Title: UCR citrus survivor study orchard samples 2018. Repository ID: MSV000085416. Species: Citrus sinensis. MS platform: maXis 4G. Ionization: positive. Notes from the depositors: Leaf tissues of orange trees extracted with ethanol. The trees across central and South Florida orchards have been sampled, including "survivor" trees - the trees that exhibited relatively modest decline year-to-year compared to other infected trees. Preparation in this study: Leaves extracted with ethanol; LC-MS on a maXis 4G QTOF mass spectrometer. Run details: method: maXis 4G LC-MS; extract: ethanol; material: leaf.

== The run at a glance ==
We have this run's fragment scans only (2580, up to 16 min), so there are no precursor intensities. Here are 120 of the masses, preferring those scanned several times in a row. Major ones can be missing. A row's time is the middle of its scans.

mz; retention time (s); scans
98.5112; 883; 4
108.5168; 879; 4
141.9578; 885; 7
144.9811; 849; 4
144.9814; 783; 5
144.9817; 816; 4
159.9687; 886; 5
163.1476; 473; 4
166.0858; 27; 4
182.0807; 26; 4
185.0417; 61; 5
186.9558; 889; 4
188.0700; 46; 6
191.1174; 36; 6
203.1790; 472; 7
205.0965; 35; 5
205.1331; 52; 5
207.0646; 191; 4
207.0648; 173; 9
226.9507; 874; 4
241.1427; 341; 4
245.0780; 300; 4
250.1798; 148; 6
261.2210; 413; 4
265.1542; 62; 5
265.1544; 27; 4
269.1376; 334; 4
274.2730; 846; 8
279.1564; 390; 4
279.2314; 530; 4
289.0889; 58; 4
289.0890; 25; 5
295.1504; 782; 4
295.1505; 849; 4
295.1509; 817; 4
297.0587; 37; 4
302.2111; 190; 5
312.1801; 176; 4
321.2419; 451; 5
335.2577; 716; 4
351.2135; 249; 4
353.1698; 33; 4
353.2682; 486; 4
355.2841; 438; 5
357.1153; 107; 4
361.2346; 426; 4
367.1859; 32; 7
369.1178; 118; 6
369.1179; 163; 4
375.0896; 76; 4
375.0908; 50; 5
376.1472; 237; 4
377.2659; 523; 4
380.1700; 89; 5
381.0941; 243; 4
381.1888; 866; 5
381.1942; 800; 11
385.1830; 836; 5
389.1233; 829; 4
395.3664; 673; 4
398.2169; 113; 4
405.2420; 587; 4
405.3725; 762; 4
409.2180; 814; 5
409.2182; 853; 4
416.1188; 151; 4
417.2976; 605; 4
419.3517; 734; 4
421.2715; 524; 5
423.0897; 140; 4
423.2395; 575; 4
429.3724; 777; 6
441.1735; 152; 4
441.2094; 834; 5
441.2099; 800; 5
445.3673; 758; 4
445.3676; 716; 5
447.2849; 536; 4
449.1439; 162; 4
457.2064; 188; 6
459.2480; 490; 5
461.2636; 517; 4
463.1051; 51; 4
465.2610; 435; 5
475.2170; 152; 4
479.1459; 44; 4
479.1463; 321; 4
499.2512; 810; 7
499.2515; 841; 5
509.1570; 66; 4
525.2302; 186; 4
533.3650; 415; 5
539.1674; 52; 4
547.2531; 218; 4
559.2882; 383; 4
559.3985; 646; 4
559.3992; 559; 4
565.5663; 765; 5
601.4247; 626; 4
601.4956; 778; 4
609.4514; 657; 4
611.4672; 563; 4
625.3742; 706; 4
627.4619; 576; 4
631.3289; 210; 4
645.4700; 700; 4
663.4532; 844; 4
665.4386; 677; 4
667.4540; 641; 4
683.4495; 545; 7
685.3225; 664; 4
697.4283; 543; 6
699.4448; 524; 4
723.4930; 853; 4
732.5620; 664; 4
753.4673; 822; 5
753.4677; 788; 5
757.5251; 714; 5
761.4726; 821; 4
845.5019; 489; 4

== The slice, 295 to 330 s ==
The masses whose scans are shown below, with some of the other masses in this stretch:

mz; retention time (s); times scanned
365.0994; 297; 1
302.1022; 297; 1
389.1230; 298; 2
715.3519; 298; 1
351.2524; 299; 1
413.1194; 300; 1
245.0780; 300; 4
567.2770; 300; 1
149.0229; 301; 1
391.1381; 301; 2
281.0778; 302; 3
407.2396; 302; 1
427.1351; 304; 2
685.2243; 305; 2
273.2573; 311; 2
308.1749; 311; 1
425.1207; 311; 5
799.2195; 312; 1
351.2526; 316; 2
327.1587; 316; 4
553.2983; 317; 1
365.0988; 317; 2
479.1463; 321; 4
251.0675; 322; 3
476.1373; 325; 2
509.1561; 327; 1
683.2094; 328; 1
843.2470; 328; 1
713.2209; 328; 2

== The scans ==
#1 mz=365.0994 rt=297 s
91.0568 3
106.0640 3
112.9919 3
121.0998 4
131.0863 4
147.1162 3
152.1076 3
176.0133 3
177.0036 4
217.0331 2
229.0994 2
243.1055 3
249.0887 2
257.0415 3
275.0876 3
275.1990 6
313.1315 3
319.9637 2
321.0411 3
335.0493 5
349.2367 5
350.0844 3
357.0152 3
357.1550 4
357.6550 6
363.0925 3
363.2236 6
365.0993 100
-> Best ion formula, uncertain: C19H18NaO6+.

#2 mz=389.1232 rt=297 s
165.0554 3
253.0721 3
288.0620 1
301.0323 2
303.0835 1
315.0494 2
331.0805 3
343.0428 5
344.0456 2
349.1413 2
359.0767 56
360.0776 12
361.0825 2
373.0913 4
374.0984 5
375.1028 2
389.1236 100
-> Composition C20H21O8+; not identified further. This scan alone may not settle the call.

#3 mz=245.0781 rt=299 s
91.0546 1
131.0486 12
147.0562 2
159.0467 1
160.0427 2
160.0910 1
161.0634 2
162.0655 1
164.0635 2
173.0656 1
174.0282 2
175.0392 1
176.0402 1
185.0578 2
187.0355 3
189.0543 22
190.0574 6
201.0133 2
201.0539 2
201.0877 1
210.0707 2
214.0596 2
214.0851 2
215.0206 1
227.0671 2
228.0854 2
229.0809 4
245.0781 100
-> C12H14NaO4+; most likely C12H14O4 as [M+Na]+. No structure assigned. This scan alone may not settle the call.
Peaks:
- 91.0546 C7H7+
- 131.0486 C9H7O+
- 187.0355 C9H8NaO3+ (C3H6O lost)
- 189.0543 C11H9O3+
- 201.0877 C11H14NaO2+ (CO2 lost)
- 227.0671 C12H12NaO3+ (H2O lost)
- 245.0781 C12H14NaO4+ precursor

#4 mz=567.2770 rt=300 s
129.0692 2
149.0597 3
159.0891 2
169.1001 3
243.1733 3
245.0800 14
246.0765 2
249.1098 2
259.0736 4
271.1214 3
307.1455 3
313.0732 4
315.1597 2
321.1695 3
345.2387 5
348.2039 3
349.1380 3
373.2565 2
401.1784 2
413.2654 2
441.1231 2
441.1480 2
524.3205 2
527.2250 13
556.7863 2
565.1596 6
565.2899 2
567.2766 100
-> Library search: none. No formula scored well. Neutral losses: C12H20O10 to 243.1733. Low-mass fragments fit 169.1001 C13H13+, 129.0692 C10H9+.

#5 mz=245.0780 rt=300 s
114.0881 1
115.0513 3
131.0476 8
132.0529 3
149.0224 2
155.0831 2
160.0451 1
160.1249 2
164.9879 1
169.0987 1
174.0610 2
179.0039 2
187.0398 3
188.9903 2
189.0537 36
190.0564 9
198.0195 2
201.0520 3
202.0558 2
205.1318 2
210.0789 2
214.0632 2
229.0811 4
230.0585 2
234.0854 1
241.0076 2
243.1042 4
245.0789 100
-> C12H14NaO4+; most likely C12H14O4 as [M+Na]+. No structure assigned.
Peaks:
- 131.0476 C9H7O+
- 149.0224 C8H5O3+ (C4H9NaO lost)
- 189.0537 C11H9O3+
- 201.0520 C10H10NaO3+ (C2H4O lost)
- 245.0789 C12H14NaO4+ precursor

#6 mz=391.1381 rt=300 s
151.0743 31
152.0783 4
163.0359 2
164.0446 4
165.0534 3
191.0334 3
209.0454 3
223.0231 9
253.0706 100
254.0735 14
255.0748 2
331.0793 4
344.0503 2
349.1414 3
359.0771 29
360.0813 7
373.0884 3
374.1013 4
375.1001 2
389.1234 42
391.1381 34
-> C20H23O8+; most likely C20H22O8 as [M+H]+. No structure assigned.
Peaks:
- 151.0743 C9H11O2+
- 223.0231 C10H7O6+
- 253.0706 C12H13O6+
- 331.0793 C17H15O7+ (C3H8O lost)
- 391.1381 C20H23O8+ precursor

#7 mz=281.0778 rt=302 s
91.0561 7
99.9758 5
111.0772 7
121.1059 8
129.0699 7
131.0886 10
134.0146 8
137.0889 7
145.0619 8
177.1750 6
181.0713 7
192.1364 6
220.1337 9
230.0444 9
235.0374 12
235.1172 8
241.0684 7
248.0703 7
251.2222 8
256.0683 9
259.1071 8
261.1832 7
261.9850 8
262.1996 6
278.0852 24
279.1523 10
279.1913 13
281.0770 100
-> Best ion formula, uncertain: C15H14NaO4+.

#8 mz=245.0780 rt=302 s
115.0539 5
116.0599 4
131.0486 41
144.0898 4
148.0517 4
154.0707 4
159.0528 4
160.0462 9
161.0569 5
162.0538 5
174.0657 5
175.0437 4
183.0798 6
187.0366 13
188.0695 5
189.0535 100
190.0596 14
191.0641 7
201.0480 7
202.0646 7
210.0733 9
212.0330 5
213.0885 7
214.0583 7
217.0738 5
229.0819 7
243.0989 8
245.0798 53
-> C12H14NaO4+; most likely C12H14O4 as [M+Na]+. No structure assigned.
Peaks:
- 115.0539 C9H7+
- 131.0486 C9H7O+
- 161.0569 C8H10NaO2+ (C4H4O2 lost)
- 187.0366 C9H8NaO3+ (C3H6O lost)
- 189.0535 C11H9O3+
- 245.0798 C12H14NaO4+ precursor

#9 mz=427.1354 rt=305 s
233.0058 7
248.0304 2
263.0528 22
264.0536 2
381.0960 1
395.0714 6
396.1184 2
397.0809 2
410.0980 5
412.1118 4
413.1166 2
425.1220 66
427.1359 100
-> Composition C21H24NaO8+; not identified further. This scan alone may not settle the call.

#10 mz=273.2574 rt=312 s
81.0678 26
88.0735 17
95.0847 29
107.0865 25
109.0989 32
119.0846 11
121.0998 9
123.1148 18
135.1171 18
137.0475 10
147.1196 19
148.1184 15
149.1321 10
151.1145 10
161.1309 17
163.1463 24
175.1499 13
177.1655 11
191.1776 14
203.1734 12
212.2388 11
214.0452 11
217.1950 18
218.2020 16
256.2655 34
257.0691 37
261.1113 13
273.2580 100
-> Composition C20H33+; not identified further.

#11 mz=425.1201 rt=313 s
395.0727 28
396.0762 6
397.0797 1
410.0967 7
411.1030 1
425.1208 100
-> [M+Na]+ of C21H22O8, probably Nobiletin, COc1ccc(-c2cc(=O)c3c(OC)c(OC)c(OC)c(OC)c3o2)cc1OC. Likely class: Flavonoids.
Peaks:
- 395.0727 C19H16NaO8+ (C2H6 lost)
- 410.0967 C20H19NaO8+•
- 425.1208 C21H22NaO8+ precursor
Possible structures for C21H22O8 [M+Na]+ (probability):
- Nobiletin, COc1ccc(-c2cc(=O)c3c(OC)c(OC)c(OC)c(OC)c3o2)cc1OC: 72%
- other: 28%

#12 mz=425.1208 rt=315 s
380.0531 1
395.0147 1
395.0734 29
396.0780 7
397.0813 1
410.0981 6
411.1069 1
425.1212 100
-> [M+Na]+ of C21H22O8, probably Nobiletin, COc1ccc(-c2cc(=O)c3c(OC)c(OC)c(OC)c(OC)c3o2)cc1OC. Likely class: Flavonoids.
Peaks:
- 395.0734 C19H16NaO8+ (C2H6 lost)
- 425.1212 C21H22NaO8+ precursor
Possible structures for C21H22O8 [M+Na]+ (probability):
- Nobiletin, COc1ccc(-c2cc(=O)c3c(OC)c(OC)c(OC)c(OC)c3o2)cc1OC: 72%
- other: 28%

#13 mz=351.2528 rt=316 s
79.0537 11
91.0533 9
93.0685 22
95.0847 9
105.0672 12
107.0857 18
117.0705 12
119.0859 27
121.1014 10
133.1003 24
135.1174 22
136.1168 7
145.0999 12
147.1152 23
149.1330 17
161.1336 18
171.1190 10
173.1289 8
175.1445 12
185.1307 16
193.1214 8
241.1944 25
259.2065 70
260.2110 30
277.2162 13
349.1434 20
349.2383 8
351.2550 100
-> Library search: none. No formula scored well. Low-mass fragments fit 145.0999 C11H13+, 133.1003 C10H13+, 121.1014 C9H13+, 107.0857 C8H11+, 95.0847 C7H11+, 91.0533 C7H7+, 79.0537 C6H7+.

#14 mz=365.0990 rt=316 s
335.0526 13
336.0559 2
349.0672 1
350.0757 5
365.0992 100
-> Tentatively 6-Demethoxytangeretin, COc1ccc(-c2cc(=O)c3c(OC)cc(OC)c(OC)c3o2)cc1 or a related isomer (C19H18O6, [M+Na]+). Likely class: Flavonoids.
Peaks:
- 335.0526 C17H12NaO6+ (C2H6 lost)
- 349.0672 C18H14NaO6+ (CH4 lost)
- 350.0757 C18H15NaO6+•
- 365.0992 C19H18NaO6+ precursor

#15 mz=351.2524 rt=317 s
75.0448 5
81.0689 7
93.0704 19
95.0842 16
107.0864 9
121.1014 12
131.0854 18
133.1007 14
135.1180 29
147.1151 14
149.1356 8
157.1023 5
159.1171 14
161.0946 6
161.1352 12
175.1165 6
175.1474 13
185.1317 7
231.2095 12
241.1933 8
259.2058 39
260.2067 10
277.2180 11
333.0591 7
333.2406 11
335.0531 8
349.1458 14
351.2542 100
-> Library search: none. No formula scored well. Neutral losses: H2O to 333.2406. Low-mass fragments fit 133.1007 C10H13+, 131.0854 C10H11+, 121.1014 C9H13+, 81.0689 C6H9+.

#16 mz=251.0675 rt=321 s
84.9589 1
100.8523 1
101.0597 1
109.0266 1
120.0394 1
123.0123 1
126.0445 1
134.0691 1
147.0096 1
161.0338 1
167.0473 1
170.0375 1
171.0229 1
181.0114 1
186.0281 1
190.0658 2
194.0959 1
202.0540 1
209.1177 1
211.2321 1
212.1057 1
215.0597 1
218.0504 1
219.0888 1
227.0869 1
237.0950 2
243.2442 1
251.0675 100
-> Best ion formula, uncertain: C14H12NaO3+. May be an in-source fragment.

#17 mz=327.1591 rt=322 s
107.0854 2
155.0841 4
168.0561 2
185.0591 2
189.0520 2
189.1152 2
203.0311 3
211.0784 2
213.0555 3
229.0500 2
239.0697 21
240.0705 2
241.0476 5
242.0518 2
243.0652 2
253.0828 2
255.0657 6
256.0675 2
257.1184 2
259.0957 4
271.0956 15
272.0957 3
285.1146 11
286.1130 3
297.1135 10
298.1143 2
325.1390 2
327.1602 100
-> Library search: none. No formula scored well. Neutral losses: C4H8 to 271.0956, C5H8 to 259.0957. Low-mass fragments fit 155.0841 C12H11+, 107.0854 C8H11+.

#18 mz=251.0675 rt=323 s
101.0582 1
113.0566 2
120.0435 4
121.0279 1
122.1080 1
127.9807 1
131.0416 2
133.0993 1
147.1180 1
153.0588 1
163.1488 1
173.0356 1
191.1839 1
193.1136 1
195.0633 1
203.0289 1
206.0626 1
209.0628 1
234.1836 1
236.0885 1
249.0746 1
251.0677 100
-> Best ion formula, uncertain: C14H12NaO3+. May be an in-source fragment.

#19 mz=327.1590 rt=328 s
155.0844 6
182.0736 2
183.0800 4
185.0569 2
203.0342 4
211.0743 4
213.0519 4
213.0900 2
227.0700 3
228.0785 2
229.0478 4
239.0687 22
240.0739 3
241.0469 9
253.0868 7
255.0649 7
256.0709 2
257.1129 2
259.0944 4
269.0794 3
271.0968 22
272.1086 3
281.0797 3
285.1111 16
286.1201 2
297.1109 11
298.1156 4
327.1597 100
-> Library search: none. No formula scored well. Neutral losses: C3H6 to 285.1111, C4H8 to 271.0968. Low-mass fragments fit 155.0844 C12H11+.

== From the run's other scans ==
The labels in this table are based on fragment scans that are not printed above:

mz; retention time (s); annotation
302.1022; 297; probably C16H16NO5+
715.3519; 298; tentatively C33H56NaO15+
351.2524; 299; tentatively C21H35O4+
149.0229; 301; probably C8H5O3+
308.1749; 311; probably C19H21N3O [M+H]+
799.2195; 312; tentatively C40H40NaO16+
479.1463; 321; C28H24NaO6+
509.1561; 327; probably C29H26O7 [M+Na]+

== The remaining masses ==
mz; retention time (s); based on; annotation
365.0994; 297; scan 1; tentatively C19H18NaO6+
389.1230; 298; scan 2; probably C20H21O8+
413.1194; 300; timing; probably [M+Na]+ of the molecule that gives 391.1381 (C20H22O8)
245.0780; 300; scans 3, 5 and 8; probably C12H14O4 [M+Na]+
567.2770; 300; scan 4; unassigned
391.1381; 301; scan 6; probably C20H22O8 [M+H]+
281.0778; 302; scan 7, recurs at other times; tentatively C15H14NaO4+ (perhaps background, or a peak's tail)
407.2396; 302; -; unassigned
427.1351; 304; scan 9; probably C21H24NaO8+
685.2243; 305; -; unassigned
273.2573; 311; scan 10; probably C20H33+
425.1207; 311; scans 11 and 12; likely Nobiletin, C21H22O8 [M+Na]+
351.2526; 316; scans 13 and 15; unassigned
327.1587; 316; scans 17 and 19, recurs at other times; unassigned (perhaps background, or a peak's tail)
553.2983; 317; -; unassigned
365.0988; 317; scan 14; tentatively 6-Demethoxytangeretin or an isomer, C19H18O6 [M+Na]+
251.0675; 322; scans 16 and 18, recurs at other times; tentatively C14H12NaO3+ (perhaps background, or a peak's tail)
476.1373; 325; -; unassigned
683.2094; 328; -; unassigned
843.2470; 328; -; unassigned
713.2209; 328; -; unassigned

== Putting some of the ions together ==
- At 301 s, 2 masses probably come from one molecule, C20H22O8: 391.1381 [M+H]+ and 413.1194 [M+Na]+.